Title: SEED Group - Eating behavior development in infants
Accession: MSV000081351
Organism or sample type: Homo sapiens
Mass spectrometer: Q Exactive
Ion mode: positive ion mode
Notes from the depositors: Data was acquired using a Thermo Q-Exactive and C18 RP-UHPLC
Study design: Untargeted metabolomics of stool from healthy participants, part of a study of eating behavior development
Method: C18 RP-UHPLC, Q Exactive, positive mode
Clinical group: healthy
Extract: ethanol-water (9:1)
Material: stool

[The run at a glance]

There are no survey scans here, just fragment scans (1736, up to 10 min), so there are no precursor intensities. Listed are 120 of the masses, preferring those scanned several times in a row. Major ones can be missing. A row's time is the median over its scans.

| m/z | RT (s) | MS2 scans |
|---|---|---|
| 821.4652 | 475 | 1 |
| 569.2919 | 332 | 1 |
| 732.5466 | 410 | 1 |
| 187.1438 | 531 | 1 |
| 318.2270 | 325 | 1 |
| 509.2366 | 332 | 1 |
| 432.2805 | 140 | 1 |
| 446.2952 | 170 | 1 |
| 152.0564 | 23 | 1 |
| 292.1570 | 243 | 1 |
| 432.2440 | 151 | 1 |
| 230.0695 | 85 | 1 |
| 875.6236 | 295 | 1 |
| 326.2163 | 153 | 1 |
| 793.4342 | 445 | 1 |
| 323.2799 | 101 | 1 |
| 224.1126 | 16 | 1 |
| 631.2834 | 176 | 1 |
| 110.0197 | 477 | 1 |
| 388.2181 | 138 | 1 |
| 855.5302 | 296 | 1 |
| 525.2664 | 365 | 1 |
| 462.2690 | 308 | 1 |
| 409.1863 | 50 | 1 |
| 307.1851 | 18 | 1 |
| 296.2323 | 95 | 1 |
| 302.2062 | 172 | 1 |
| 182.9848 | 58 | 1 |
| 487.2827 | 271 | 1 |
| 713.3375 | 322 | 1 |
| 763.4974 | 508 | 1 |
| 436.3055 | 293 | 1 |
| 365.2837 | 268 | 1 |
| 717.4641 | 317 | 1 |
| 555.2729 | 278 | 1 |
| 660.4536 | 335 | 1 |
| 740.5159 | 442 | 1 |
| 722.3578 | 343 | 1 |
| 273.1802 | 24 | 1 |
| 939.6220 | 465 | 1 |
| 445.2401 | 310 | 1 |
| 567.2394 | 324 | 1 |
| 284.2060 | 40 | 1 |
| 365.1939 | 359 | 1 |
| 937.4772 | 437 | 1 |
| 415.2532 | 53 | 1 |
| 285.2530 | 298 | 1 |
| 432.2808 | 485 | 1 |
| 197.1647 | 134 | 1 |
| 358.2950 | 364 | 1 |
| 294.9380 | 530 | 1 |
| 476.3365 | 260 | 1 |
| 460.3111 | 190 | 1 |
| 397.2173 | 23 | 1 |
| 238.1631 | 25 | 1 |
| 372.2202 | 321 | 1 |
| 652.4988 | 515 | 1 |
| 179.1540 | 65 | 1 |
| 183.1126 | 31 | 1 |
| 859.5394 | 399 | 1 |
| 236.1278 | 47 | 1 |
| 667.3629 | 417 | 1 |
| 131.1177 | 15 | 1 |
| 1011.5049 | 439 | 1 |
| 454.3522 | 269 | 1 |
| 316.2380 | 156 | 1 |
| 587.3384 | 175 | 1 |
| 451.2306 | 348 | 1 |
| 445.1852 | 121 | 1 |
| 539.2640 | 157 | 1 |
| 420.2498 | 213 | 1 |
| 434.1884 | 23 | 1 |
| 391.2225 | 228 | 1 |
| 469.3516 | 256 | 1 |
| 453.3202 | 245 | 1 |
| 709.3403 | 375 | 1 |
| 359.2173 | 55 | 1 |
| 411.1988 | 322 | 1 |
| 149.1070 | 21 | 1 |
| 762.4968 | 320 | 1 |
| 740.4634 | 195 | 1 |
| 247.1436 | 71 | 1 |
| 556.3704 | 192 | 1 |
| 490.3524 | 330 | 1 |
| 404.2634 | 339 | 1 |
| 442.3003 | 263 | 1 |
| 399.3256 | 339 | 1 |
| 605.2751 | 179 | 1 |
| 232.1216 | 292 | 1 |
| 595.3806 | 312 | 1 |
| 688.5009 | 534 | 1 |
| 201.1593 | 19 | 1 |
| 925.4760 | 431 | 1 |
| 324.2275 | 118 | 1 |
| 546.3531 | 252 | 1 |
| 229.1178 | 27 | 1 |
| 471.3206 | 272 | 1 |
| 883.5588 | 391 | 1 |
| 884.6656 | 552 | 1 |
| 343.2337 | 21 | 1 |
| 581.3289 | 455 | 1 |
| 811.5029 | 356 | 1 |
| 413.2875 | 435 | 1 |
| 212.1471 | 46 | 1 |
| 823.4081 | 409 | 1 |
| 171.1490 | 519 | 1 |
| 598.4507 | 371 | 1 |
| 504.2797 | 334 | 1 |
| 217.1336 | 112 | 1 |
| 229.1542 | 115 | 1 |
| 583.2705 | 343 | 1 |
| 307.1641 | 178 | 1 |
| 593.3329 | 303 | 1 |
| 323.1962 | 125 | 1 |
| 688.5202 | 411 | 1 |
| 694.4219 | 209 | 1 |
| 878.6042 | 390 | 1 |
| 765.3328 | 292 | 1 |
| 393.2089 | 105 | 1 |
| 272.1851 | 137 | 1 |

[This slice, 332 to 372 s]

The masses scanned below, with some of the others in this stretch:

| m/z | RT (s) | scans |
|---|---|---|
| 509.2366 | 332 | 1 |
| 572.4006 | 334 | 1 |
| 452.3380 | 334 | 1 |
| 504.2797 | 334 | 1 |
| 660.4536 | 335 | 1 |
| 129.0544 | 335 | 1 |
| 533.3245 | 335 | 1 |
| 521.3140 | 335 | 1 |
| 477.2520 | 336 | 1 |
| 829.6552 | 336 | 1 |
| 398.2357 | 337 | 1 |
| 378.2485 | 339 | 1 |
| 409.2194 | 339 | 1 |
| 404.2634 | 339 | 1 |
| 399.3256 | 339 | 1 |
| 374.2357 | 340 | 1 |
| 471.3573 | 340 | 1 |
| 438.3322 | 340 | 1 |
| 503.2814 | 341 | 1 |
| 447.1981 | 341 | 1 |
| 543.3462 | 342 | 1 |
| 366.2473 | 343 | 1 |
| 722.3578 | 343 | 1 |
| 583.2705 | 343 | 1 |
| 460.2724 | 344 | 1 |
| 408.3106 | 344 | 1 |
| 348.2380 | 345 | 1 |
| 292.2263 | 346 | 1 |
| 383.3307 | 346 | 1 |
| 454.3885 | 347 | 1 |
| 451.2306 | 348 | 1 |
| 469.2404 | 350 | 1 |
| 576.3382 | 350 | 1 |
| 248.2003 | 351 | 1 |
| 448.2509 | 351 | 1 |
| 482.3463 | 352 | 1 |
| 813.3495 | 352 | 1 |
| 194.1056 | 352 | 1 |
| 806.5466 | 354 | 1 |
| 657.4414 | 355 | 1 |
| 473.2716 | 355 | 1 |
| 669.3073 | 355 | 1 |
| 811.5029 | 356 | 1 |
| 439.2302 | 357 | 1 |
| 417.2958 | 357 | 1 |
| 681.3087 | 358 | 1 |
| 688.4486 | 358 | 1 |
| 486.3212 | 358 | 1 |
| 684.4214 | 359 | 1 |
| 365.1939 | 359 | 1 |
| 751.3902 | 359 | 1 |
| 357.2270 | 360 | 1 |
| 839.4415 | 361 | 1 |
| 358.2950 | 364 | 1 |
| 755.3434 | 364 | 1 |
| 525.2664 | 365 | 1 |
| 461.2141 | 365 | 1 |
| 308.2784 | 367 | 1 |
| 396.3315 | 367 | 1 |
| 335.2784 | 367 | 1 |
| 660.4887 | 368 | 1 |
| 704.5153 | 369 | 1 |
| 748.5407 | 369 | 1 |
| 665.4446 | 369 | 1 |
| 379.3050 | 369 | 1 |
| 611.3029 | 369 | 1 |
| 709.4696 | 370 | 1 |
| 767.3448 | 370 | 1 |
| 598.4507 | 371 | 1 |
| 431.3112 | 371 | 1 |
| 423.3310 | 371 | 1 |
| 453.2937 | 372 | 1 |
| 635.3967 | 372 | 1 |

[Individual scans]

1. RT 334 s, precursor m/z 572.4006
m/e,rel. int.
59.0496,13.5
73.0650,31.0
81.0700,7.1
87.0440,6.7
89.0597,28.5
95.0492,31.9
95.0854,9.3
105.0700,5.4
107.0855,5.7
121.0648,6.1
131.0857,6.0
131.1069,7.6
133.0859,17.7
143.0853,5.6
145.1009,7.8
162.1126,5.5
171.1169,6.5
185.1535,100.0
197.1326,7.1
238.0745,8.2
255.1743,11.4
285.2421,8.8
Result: Tentatively CCCCCCCCC(=O)OCCOCCOCCOCCOCCOCCOCCOCCOCCO (C27H54O11, [M+NH4]+). (p = 0.60). Class: Fatty Acyls.
Fragment ions:
- 59.0496 = C3H7O+
- 73.0650 = C4H9O+
- 81.0700 = C6H9+
- 87.0440 = C4H7O2+
- 89.0597 = C4H9O2+
- 95.0492 = C6H7O+
- 95.0854 = C7H11+
- 105.0700 = C8H9+
- 107.0855 = C8H11+
- 121.0648 = C8H9O+
- 131.0857 = C10H11+
- 131.1069 = C7H15O2+
- 143.0853 = C11H11+
- 145.1009 = C11H13+
- 162.1126 = C7H16NO3+
- 171.1169 = C13H15+
- 185.1535 = C11H21O2+
- 197.1326 = C15H17+
- 255.1743 = C18H23O+
- 285.2421 = C17H33O3+
Structure candidates for C27H54O11 [M+NH4]+, most likely first:
- 0.60 CCCCCCCCC(=O)OCCOCCOCCOCCOCCOCCOCCOCCOCCO
- 0.40 something else

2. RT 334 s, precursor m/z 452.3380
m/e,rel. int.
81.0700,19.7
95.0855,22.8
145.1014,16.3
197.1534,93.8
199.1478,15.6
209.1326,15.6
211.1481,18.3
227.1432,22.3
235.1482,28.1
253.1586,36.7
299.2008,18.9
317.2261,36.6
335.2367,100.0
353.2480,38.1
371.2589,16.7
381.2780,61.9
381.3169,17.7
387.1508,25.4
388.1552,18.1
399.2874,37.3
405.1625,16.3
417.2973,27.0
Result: Best ion formula, uncertain: C26H46NO5+. This scan alone may not settle the call. (p = 0.65).
Fragment ions:
- 81.0700 = C6H9+
- 95.0855 = C7H11+
- 145.1014 = C11H13+
- 197.1534 = C12H21O2+
- 199.1478 = C15H19+
- 209.1326 = C16H17+
- 211.1481 = C16H19+
- 227.1432 = C16H19O+
- 235.1482 = C18H19+
- 335.2367 = C24H31O+
- 353.2480 = C24H33O2+
- 371.2589 = C24H35O3+
- 381.2780 = C26H37O2+
Structure candidates for C26H42O5 [M+NH4]+, most likely first:
- 0.07 CC(=O)OC1CC2CC(O)CCC2(C)C2CCC3(C)C(C(C)CCC(=O)O)CCC3C12
- 0.06 CC(=O)OC1CCC2(C)C(CCC3C2CC(O)C2(C)C(C(C)CCC(=O)O)CCC32)C1
- 0.06 CC(=O)OC1CCC2(C)C(C1)CC(O)C1C2CCC2(C)C(C(C)CCC(=O)O)CCC12
- 0.03 CC(=O)OC1CC2C(CCC3CC(O)CCC32C)C2CCC(C(C)CCC(=O)O)C12C
- 0.78 something else

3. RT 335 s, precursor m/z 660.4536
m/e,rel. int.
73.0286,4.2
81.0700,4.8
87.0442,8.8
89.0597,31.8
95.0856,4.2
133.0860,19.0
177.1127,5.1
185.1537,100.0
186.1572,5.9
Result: Likely CCCCCCCCC(=O)OCCOCCOCCOCCOCCOCCOCCOCCOCCOCCOCCO (C31H62O13, [M+NH4]+). (p = 0.70). Class: Fatty Acyls.
Fragment ions:
- 73.0286 = C3H5O2+
- 81.0700 = C6H9+
- 87.0442 = C4H7O2+
- 89.0597 = C4H9O2+ (*CCOCCO)
- 95.0856 = C7H11+
- 177.1127 = C8H17O4+ (*CCOCCOCCOCCO)
- 185.1537 = C11H21O2+ (*CCOC(=O)CCCCCCCC)
Structure candidates for C31H62O13 [M+NH4]+, most likely first:
- 0.70 CCCCCCCCC(=O)OCCOCCOCCOCCOCCOCCOCCOCCOCCOCCOCCO
- 0.30 something else

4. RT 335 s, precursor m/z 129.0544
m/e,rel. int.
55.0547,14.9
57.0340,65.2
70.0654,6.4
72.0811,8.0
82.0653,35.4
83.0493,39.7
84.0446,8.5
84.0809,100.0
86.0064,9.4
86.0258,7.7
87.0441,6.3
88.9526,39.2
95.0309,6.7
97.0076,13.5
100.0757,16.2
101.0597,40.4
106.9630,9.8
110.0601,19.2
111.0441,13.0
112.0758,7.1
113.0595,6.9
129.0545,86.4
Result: Mass differences fit H2O to 111.0441, CO to 101.0597, CH2O2 to 83.0493, C2H2O3 to 55.0547. Low-mass fragments fit 113.0595 C6H9O2+, 111.0441 C6H7O2+, 101.0597 C5H9O2+, 87.0441 C4H7O2+, 84.0446 C4H6NO+, 83.0493 C5H7O+, 57.0340 C3H5O+, 55.0547 C4H7+. Formula: undetermined. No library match.

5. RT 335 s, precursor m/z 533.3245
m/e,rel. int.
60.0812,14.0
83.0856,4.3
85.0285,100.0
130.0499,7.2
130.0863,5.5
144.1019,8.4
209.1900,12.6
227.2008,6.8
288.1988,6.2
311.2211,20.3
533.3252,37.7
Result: C26H49N2O7S+; most likely C26H48N2O7S as [M+H]+. No structure assigned. (p = 0.71).
Fragment ions:
- 60.0812 = C3H10N+
- 83.0856 = C6H11+
- 85.0285 = C4H5O2+
- 130.0499 = C5H8NO3+
- 130.0863 = C6H12NO2+
- 144.1019 = C7H14NO2+
- 209.1900 = C14H25O+
- 227.2008 = C14H27O2+
- 288.1988 = C15H30NO2S+
- 311.2211 = C18H31O4+
- 533.3252 = precursor

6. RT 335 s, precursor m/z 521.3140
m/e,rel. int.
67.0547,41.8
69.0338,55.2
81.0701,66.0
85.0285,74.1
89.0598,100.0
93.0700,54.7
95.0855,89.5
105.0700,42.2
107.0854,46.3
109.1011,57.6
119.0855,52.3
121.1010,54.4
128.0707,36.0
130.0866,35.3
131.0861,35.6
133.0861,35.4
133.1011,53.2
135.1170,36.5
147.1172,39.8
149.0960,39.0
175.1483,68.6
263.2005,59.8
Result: Best ion formula, uncertain: C25H46NO10+. What was isolated is the M+1 isotope of that ion. (p = 0.53)

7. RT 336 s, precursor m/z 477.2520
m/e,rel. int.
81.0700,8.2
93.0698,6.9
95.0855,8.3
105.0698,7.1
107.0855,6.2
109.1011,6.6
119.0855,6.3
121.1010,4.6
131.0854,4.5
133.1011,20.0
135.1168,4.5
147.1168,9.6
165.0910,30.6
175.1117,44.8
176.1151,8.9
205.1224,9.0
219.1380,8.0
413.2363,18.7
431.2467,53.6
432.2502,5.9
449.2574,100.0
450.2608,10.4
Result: Mass differences fit CO to 449.2574, CH2O2 to 431.2467, CH2O2 + H2O to 413.2363. Low-mass fragments fit 165.0910 C10H13O2+, 147.1168 C11H15+, 119.0855 C9H11+, 109.1011 C8H13+, 107.0855 C8H11+, 105.0698 C8H9+, 95.0855 C7H11+, 93.0698 C7H9+, 81.0700 C6H9+. Candidate ion formulas, none certain: C24H37N4O4S+ 0.36. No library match.

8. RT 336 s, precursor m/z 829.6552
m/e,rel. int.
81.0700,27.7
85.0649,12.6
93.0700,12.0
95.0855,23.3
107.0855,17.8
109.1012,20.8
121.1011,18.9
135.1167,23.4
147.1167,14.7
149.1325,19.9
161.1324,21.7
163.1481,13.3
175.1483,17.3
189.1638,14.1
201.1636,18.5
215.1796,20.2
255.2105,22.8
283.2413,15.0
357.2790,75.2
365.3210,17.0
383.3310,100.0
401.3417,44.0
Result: Low-mass fragments fit 163.1481 C12H19+, 161.1324 C12H17+, 149.1325 C11H17+, 147.1167 C11H15+, 135.1167 C10H15+, 121.1011 C9H13+, 109.1012 C8H13+, 107.0855 C8H11+, 95.0855 C7H11+, 93.0700 C7H9+, 85.0649 C5H9O+, 81.0700 C6H9+. Formula: undetermined. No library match.

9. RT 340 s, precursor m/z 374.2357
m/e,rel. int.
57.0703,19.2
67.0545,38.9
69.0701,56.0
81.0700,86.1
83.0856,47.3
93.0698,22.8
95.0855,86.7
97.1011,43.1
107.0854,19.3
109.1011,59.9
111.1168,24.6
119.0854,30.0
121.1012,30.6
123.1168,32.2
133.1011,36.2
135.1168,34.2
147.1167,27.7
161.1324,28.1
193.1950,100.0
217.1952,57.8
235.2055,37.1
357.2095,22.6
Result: C19H36NO4S+; most likely C19H35NO4S as [M+H]+. No structure assigned. (p = 0.82).
Fragment ions:
- 57.0703 = C4H9+
- 67.0545 = C5H7+
- 69.0701 = C5H9+
- 81.0700 = C6H9+
- 83.0856 = C6H11+
- 93.0698 = C7H9+
- 95.0855 = C7H11+
- 97.1011 = C7H13+
- 107.0854 = C8H11+
- 109.1011 = C8H13+
- 111.1168 = C8H15+
- 119.0854 = C9H11+
- 121.1012 = C9H13+
- 123.1168 = C9H15+
- 135.1168 = C10H15+
- 147.1167 = C11H15+
- 161.1324 = C12H17+
- 193.1950 = C14H25+
- 217.1952 = C16H25+
- 235.2055 = C16H27O+
- 357.2095 = C19H33O4S+ loss of NH3
Structure candidates for C19H35NO4S [M+H]+, most likely first:
- 0.10 CCCCCCC=CCCCCCC(CC(=O)O)SCC(N)C(=O)O (in silico)
- 0.90 something else

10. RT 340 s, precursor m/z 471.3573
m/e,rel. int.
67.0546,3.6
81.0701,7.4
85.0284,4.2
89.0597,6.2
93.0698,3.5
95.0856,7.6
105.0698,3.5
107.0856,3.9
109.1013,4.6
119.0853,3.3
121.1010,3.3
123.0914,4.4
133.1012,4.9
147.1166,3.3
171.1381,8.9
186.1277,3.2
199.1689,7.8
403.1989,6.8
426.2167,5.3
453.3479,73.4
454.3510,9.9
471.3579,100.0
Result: Formula only (level 4): ion C29H47N2O3+; adduct uncertain.
Fragment ions:
- 67.0546 = C5H7+
- 81.0701 = C6H9+
- 85.0284 = C4H5O2+
- 93.0698 = C7H9+
- 95.0856 = C7H11+
- 105.0698 = C8H9+
- 107.0856 = C8H11+
- 109.1013 = C8H13+
- 119.0853 = C9H11+
- 121.1010 = C9H13+
- 123.0914 = C7H11N2+
- 147.1166 = C11H15+
- 171.1381 = C10H19O2+
- 186.1277 = C13H16N+
- 199.1689 = C12H23O2+
- 453.3479 = C29H45N2O2+ loss of H2O
- 471.3579 = precursor

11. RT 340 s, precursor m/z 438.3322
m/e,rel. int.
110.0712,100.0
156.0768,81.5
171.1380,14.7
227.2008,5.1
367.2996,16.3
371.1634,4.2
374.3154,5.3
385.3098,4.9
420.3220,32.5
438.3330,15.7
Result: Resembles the [M+H]+ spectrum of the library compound (CCCCCCCCCCCCCCCCCC(=O)NC(Cc1c[nH]cn1)C(=O)O, m/z 422.3377); the precursor differs by +O. Formula C24H43N3O4, [M+H]+. Reads as an extra oxygen (hydroxylated or oxidized form). The formula is firmer than the structure.
Fragment ions:
- 110.0712 = C5H8N3+
- 156.0768 = C6H10N3O2+
- 420.3220 = C24H42N3O3+ loss of H2O
- 438.3330 = precursor

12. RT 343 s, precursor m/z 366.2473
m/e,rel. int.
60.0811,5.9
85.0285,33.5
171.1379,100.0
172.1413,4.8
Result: Low-mass fragments fit 171.1379 C10H19O2+, 85.0285 C4H5O2+, 60.0811 C3H10N+. Candidate ion formulas, none certain: C17H36NO7+ 0.47. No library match.

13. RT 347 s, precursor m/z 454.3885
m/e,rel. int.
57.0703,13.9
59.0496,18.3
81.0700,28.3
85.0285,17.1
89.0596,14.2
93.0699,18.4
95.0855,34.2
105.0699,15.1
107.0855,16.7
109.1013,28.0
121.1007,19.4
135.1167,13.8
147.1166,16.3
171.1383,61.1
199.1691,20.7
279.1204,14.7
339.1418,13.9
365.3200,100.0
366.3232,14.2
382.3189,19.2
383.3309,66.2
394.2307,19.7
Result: C27H52NO4+; most likely C27H48O4 as [M+NH4]+. No structure assigned. (p = 0.94).
Fragment ions:
- 57.0703 = C4H9+
- 59.0496 = C3H7O+
- 81.0700 = C6H9+
- 85.0285 = C4H5O2+
- 93.0699 = C7H9+
- 95.0855 = C7H11+
- 105.0699 = C8H9+
- 107.0855 = C8H11+
- 109.1013 = C8H13+
- 121.1007 = C9H13+
- 135.1167 = C10H15+
- 147.1166 = C11H15+
- 171.1383 = C10H19O2+
- 199.1691 = C12H23O2+
- 365.3200 = C27H41+
- 383.3309 = C27H43O+

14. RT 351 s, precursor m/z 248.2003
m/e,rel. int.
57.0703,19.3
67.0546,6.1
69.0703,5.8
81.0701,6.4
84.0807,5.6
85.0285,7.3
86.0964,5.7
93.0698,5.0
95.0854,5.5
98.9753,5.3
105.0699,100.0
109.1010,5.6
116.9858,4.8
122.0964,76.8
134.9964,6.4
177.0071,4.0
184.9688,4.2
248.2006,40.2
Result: Tentatively N-(2-phenylethyl)octanamide, CCCCCCCC(=O)NCCc1ccccc1 (C16H25NO, [M+H]+). (p = 0.54). Class: Fatty Acyls.
Fragment ions:
- 57.0703 = C4H9+
- 67.0546 = C5H7+
- 69.0703 = C5H9+
- 81.0701 = C6H9+
- 84.0807 = C5H10N+
- 86.0964 = C5H12N+
- 93.0698 = C7H9+
- 95.0854 = C7H11+
- 105.0699 = C8H9+
- 109.1010 = C8H13+
- 122.0964 = C8H12N+
- 248.2006 = precursor
Structure candidates for C16H25NO [M+H]+, most likely first:
- 0.54 N-(2-phenylethyl)octanamide, CCCCCCCC(=O)NCCc1ccccc1
- 0.46 something else

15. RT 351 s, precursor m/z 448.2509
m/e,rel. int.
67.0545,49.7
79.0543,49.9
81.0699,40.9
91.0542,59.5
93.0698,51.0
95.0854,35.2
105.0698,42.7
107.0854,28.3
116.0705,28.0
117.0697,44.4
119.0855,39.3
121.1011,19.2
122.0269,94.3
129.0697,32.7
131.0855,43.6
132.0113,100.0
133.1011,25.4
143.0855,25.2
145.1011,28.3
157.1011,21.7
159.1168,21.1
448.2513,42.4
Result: Best ion formula, uncertain: C25H38NO4S+. (p = 0.53).
Fragment ions:
- 67.0545 = C5H7+
- 79.0543 = C6H7+
- 81.0699 = C6H9+
- 91.0542 = C7H7+
- 93.0698 = C7H9+
- 95.0854 = C7H11+
- 105.0698 = C8H9+
- 107.0854 = C8H11+
- 116.0705 = C5H10NO2+
- 117.0697 = C9H9+
- 119.0855 = C9H11+
- 121.1011 = C9H13+
- 122.0269 = C3H8NO2S+
- 129.0697 = C10H9+
- 131.0855 = C10H11+
- 132.0113 = C4H6NO2S+
- 143.0855 = C11H11+
- 145.1011 = C11H13+
- 157.1011 = C12H13+
- 159.1168 = C12H15+
- 448.2513 = precursor

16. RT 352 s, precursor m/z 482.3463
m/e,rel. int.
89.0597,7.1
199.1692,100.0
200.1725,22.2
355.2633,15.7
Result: C27H48NO6+; most likely C27H44O6 as [M+NH4]+. No structure assigned. (p = 0.82). Class: Steroids and steroid derivatives. This scan alone may not settle the call.
Fragment ions:
- 199.1692 = C12H23O2+
- 355.2633 = C24H35O2+
Structure candidates for C27H44O6 [M+NH4]+, most likely first:
- 0.12 CCC(=O)OC1CCC2(C)C(C1)CC(O)C1C2CC(O)C2(C)C(C(C)CCC(=O)O)CCC12 (in silico)
- 0.03 CC(CCC(=O)O)C1CCC2C3C(O)CC4CC(OCC5CO5)CCC4(C)C3CC(O)C12C
- 0.85 something else

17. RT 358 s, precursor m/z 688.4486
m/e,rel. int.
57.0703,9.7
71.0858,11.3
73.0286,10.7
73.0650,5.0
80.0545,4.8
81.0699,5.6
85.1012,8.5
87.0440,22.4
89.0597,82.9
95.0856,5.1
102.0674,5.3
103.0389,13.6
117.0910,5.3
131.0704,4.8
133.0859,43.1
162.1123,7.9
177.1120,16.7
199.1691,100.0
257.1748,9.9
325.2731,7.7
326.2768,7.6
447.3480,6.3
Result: C32H66NO14+; most likely C32H62O14 as [M+NH4]+. No structure assigned. (p = 0.95). Class: Carboxylic acids and derivatives.
Fragment ions:
- 57.0703 = C4H9+
- 71.0858 = C5H11+
- 73.0286 = C3H5O2+
- 73.0650 = C4H9O+
- 81.0699 = C6H9+
- 85.1012 = C6H13+
- 87.0440 = C4H7O2+
- 89.0597 = C4H9O2+
- 95.0856 = C7H11+
- 103.0389 = C4H7O3+
- 117.0910 = C6H13O2+
- 131.0704 = C6H11O3+
- 162.1123 = C7H16NO3+
- 177.1120 = C8H17O4+
- 199.1691 = C12H23O2+
- 257.1748 = C14H25O4+
- 325.2731 = C20H37O3+
Structure candidates for C32H62O14 [M+NH4]+, most likely first:
- 0.50 CCCCCCCCCC(=O)OCCOCCOCCOCCOCCOCCOCCOCCOCCOCCOCC(=O)O
- 0.05 CCCCCCCCCC(=O)OCCOC(=O)COCCOCCOCCOCCOCCOCCOCCOCCOCCO (in silico)
- 0.45 something else

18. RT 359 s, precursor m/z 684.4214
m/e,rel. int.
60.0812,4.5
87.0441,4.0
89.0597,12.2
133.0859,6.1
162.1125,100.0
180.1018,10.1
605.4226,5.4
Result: Low-mass fragments fit 162.1125 C7H16NO3+, 89.0597 C4H9O2+. Candidate ion formulas, none certain: C38H58N3O8+ 0.22. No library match.

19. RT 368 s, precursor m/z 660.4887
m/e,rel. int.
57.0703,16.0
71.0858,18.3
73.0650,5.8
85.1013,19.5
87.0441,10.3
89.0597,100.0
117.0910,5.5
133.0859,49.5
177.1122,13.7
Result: [M+NH4]+ of C32H66O12; a weak lead is CCCCCCCCCCOCCOCCOCCOCCOCCOCCOCCOCCOCCOCCOCCO or something close to it. (p = 0.61). Class: Organooxygen compounds.
Fragment ions:
- 57.0703 = C4H9+
- 71.0858 = C5H11+
- 73.0650 = C4H9O+
- 85.1013 = C6H13+
- 87.0441 = C4H7O2+
- 89.0597 = C4H9O2+
- 117.0910 = C6H13O2+
- 177.1122 = C8H17O4+

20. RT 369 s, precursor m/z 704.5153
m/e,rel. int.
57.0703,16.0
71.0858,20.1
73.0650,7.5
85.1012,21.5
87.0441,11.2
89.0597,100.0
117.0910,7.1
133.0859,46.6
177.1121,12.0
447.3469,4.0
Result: [M+NH4]+ of C34H70O13; a weak lead is CCCCCCCCCCOCCOCCOCCOCCOCCOCCOCCOCCOCCOCCOCCOCCO or something close to it. (p = 0.58). Class: Organooxygen compounds.
Fragment ions:
- 57.0703 = C4H9+
- 71.0858 = C5H11+
- 73.0650 = C4H9O+
- 85.1012 = C6H13+
- 87.0441 = C4H7O2+
- 89.0597 = C4H9O2+
- 117.0910 = C6H13O2+
- 177.1121 = C8H17O4+

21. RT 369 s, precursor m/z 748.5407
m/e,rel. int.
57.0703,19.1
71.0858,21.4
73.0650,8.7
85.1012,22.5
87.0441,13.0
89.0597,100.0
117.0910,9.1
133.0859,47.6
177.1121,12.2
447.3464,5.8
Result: [M+NH4]+ of C36H74O14; a weak lead is CCCCCCCCCCOCCOCCOCCOCCOCCOCCOCCOCCOCCOCCOCCOCCOCCO or something close to it. (p = 0.61). Class: Organooxygen compounds.
Fragment ions:
- 57.0703 = C4H9+
- 71.0858 = C5H11+
- 73.0650 = C4H9O+
- 85.1012 = C6H13+
- 87.0441 = C4H7O2+
- 89.0597 = C4H9O2+
- 117.0910 = C6H13O2+
- 177.1121 = C8H17O4+

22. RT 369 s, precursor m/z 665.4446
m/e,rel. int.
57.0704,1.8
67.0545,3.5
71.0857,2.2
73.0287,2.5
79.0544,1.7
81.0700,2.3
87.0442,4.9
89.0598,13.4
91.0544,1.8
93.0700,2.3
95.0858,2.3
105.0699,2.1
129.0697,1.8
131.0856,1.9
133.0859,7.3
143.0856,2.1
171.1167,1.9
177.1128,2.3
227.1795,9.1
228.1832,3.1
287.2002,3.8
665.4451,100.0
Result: Comes out with scan 19, and together they fit one molecule, C32H66O12, as [M+NH4]+ there and [M+Na]+ here. [M+Na]+ of C32H66O12; a weak lead is CCCCCCCCCCOCCOCCOCCOCCOCCOCCOCCOCCOCCOCCOCCO or something close to it. (p = 0.56). Class: Organooxygen compounds. This ion alone may not settle the call.
Fragment ions:
- 57.0704 = C4H9+
- 67.0545 = C5H7+
- 71.0857 = C5H11+
- 73.0287 = C3H5O2+
- 79.0544 = C6H7+
- 81.0700 = C6H9+
- 87.0442 = C4H7O2+
- 89.0598 = C4H9O2+
- 91.0544 = C7H7+
- 93.0700 = C7H9+
- 95.0858 = C7H11+
- 105.0699 = C8H9+
- 129.0697 = C10H9+
- 131.0856 = C10H11+
- 143.0856 = C11H11+
- 171.1167 = C13H15+
- 177.1128 = C8H17O4+
- 227.1795 = C17H23+
- 287.2002 = C19H27O2+
- 665.4451 = precursor

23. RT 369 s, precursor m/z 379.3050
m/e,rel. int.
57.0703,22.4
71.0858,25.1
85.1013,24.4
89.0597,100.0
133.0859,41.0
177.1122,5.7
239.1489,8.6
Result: [M+H]+ of C20H42O6; a weak lead is 2-[2-[2-[2-(2-decoxyethoxy)ethoxy]ethoxy]ethoxy]ethanol, CCCCCCCCCCOCCOCCOCCOCCOCCO or something close to it. (p = 0.63). Class: Organooxygen compounds.
Fragment ions:
- 57.0703 = C4H9+
- 71.0858 = C5H11+
- 85.1013 = C6H13+
- 89.0597 = C4H9O2+
- 177.1122 = C8H17O4+
- 239.1489 = C10H23O6+

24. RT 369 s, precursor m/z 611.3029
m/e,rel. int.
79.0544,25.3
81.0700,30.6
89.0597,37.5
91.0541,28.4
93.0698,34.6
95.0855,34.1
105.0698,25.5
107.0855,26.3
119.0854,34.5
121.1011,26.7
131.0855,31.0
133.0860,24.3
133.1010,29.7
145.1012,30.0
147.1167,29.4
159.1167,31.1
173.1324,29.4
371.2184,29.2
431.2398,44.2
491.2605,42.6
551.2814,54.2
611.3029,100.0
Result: Best ion formula, uncertain: C29H48NaO12+. (p = 0.54).
Fragment ions:
- 79.0544 = C6H7+
- 81.0700 = C6H9+
- 89.0597 = C4H9O2+
- 91.0541 = C7H7+
- 93.0698 = C7H9+
- 95.0855 = C7H11+
- 105.0698 = C8H9+
- 107.0855 = C8H11+
- 119.0854 = C9H11+
- 121.1011 = C9H13+
- 131.0855 = C10H11+
- 145.1012 = C11H13+
- 147.1167 = C11H15+
- 159.1167 = C12H15+
- 173.1324 = C13H17+
- 371.2184 = C21H32NaO4+
- 431.2398 = C23H36NaO6+
- 491.2605 = C25H40NaO8+
- 551.2814 = C27H44NaO10+ loss of C2H4O2
- 611.3029 = precursor

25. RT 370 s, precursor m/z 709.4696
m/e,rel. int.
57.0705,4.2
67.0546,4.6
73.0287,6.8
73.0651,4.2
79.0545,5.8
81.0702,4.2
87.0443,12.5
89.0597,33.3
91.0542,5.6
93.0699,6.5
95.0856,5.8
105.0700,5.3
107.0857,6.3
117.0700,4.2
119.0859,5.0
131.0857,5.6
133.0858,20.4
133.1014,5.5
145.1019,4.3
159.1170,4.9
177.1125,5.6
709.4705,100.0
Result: Comes out with scan 20, and the two masses fit one molecule, C34H70O13, as [M+NH4]+ there and [M+Na]+ here. That would make the ion C34H70NaO13+.
Fragment ions:
- 57.0705 = C4H9+
- 67.0546 = C5H7+
- 73.0287 = C3H5O2+
- 73.0651 = C4H9O+
- 79.0545 = C6H7+
- 81.0702 = C6H9+
- 87.0443 = C4H7O2+
- 89.0597 = C4H9O2+
- 91.0542 = C7H7+
- 93.0699 = C7H9+
- 95.0856 = C7H11+
- 105.0700 = C8H9+
- 107.0857 = C8H11+
- 117.0700 = C9H9+
- 119.0859 = C9H11+
- 131.0857 = C10H11+
- 145.1019 = C11H13+
- 159.1170 = C12H15+
- 177.1125 = C8H17O4+
- 709.4705 = precursor

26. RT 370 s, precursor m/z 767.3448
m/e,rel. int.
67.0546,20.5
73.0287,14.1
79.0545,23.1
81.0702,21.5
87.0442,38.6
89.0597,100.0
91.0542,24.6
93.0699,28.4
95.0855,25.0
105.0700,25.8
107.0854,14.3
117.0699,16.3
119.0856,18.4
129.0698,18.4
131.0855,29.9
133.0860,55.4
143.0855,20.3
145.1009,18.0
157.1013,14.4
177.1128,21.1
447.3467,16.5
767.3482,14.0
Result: C36H56NaO16+; most likely C36H56O16 as [M+Na]+. No structure assigned. This ion alone may not settle the call. (p = 0.72).
Fragment ions:
- 67.0546 = C5H7+
- 73.0287 = C3H5O2+
- 79.0545 = C6H7+
- 81.0702 = C6H9+
- 87.0442 = C4H7O2+
- 89.0597 = C4H9O2+
- 91.0542 = C7H7+
- 93.0699 = C7H9+
- 95.0855 = C7H11+
- 105.0700 = C8H9+
- 107.0854 = C8H11+
- 117.0699 = C9H9+
- 119.0856 = C9H11+
- 129.0698 = C10H9+
- 131.0855 = C10H11+
- 143.0855 = C11H11+
- 145.1009 = C11H13+
- 157.1013 = C12H13+
- 177.1128 = C8H17O4+
- 447.3467 = C28H47O4+
- 767.3482 = precursor

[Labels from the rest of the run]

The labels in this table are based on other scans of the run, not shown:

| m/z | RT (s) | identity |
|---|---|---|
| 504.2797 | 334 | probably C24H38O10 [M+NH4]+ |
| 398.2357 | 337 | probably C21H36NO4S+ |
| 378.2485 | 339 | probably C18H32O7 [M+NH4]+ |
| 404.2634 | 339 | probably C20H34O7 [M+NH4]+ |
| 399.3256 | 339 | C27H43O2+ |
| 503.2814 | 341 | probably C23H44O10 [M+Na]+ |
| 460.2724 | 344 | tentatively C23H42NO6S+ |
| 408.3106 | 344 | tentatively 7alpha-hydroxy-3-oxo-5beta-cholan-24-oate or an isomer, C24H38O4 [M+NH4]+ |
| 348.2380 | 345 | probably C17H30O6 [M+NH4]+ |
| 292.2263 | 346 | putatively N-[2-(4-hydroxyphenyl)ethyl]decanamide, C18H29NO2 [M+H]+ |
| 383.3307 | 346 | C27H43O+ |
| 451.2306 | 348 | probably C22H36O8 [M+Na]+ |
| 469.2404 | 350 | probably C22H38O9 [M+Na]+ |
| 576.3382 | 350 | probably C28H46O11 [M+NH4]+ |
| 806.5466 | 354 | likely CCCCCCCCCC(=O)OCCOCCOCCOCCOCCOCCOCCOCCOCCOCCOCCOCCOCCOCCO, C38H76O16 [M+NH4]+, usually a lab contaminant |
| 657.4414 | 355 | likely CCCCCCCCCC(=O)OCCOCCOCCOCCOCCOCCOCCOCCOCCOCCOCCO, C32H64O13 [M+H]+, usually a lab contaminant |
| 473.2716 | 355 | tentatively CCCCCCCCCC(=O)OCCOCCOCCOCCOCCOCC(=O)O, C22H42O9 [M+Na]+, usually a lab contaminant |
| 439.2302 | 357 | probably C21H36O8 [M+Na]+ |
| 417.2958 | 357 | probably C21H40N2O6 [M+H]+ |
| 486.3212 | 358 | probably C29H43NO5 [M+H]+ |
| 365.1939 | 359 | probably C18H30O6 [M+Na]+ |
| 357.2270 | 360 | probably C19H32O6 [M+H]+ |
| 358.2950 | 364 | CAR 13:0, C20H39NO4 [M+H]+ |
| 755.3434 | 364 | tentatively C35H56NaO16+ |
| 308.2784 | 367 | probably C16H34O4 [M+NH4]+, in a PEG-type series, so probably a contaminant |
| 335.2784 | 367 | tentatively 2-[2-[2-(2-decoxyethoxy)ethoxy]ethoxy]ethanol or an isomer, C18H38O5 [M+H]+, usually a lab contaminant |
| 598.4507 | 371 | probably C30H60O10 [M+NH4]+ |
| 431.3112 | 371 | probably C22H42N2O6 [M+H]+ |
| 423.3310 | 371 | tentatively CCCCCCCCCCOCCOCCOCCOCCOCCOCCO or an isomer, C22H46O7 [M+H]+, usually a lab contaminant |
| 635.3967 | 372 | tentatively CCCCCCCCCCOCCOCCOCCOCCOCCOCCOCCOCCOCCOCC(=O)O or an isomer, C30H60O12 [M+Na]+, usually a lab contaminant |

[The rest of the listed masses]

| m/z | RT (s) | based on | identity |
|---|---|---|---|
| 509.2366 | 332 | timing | probably [M+Na]+ of the molecule that gives 504.2797 (C24H38O10) |
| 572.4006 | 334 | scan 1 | tentatively CCCCCCCCC(=O)OCCOCCOCCOCCOCCOCCOCCOCCOCCO, C27H54O11 [M+NH4]+, usually a lab contaminant |
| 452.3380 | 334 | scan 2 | tentatively C26H46NO5+ |
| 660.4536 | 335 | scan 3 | likely CCCCCCCCC(=O)OCCOCCOCCOCCOCCOCCOCCOCCOCCOCCOCCO, C31H62O13 [M+NH4]+, usually a lab contaminant |
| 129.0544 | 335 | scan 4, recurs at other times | no label (perhaps background, or a peak's tail) |
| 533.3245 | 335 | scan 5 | probably C26H48N2O7S [M+H]+ |
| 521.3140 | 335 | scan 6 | perhaps an isotope peak of C25H46NO10+ |
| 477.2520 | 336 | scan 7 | no label |
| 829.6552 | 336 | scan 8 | no label |
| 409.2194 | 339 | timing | probably [M+Na]+ of the molecule that gives 404.2634 (C20H34O7) |
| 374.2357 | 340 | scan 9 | probably C19H35NO4S [M+H]+ |
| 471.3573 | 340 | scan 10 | C29H47N2O3+ |
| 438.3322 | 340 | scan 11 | probably C24H43N3O4 [M+H]+ |
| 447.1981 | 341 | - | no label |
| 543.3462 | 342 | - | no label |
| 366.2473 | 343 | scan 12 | no label |
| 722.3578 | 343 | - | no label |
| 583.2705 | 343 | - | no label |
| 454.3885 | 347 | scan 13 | probably C27H48O4 [M+NH4]+ |
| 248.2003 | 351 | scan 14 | tentatively N-(2-phenylethyl)octanamide, C16H25NO [M+H]+ |
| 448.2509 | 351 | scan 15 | tentatively C25H38NO4S+ |
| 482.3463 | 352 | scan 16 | probably C27H44O6 [M+NH4]+ |
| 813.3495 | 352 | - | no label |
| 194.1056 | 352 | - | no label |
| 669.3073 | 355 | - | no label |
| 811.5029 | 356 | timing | probably [M+Na]+ of the molecule that gives 806.5466 (C38H76O16), usually a lab contaminant |
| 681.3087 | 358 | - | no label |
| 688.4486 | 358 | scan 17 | probably C32H62O14 [M+NH4]+ |
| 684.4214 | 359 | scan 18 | no label |
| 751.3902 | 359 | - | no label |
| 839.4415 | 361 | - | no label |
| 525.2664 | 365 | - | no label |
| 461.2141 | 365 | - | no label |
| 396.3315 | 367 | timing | probably [M+NH4]+ of the molecule that gives 379.3050 (C20H42O6), usually a lab contaminant |
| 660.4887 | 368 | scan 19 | tentatively CCCCCCCCCCOCCOCCOCCOCCOCCOCCOCCOCCOCCOCCOCCO or an isomer, C32H66O12 [M+NH4]+, usually a lab contaminant |
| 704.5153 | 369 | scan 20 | tentatively CCCCCCCCCCOCCOCCOCCOCCOCCOCCOCCOCCOCCOCCOCCOCCO or an isomer, C34H70O13 [M+NH4]+, usually a lab contaminant |
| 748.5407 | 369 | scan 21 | tentatively CCCCCCCCCCOCCOCCOCCOCCOCCOCCOCCOCCOCCOCCOCCOCCOCCO or an isomer, C36H74O14 [M+NH4]+, usually a lab contaminant |
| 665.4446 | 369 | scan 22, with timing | probably [M+Na]+ of the molecule that gives 660.4887 (tentatively CCCCCCCCCCOCCOCCOCCOCCOCCOCCOCCOCCOCCOCCOCCO or an isomer), usually a lab contaminant |
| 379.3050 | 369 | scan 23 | tentatively 2-[2-[2-[2-(2-decoxyethoxy)ethoxy]ethoxy]ethoxy]ethanol or an isomer, C20H42O6 [M+H]+, usually a lab contaminant |
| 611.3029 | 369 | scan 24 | tentatively C29H48NaO12+ |
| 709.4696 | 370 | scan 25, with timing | probably [M+Na]+ of the molecule that gives 704.5153 (C34H70O13), usually a lab contaminant |
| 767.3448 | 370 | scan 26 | probably C36H56O16 [M+Na]+ |
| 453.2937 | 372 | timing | probably [M+Na]+ of the molecule that gives 431.3112 (C22H42N2O6) |

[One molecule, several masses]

- At 334 s, 2 masses probably come from one molecule, C24H38O10: 504.2797 [M+NH4]+ and 509.2366 [M+Na]+.
- At 339 s, 2 masses probably come from one molecule, C20H34O7: 404.2634 [M+NH4]+ and 409.2194 [M+Na]+.
- At 354 s, 2 masses probably come from one molecule, likely CCCCCCCCCC(=O)OCCOCCOCCOCCOCCOCCOCCOCCOCCOCCOCCOCCOCCOCCO (C38H76O16), usually a lab contaminant: 806.5466 [M+NH4]+ and 811.5029 [M+Na]+.
- At 368 s, 2 masses probably come from one molecule, tentatively CCCCCCCCCCOCCOCCOCCOCCOCCOCCOCCOCCOCCOCCOCCO or an isomer (C32H66O12), usually a lab contaminant: 660.4887 [M+NH4]+ and 665.4446 [M+Na]+.
- At 369 s, 2 masses probably come from one molecule, tentatively CCCCCCCCCCOCCOCCOCCOCCOCCOCCOCCOCCOCCOCCOCCOCCO or an isomer (C34H70O13), usually a lab contaminant: 704.5153 [M+NH4]+ and 709.4696 [M+Na]+.
- At 369 s, 2 masses probably come from one molecule, tentatively 2-[2-[2-[2-(2-decoxyethoxy)ethoxy]ethoxy]ethoxy]ethanol or an isomer (C20H42O6), usually a lab contaminant: 379.3050 [M+H]+ and 396.3315 [M+NH4]+.
- At 371 s, 2 masses probably come from one molecule, C22H42N2O6: 431.3112 [M+H]+ and 453.2937 [M+Na]+.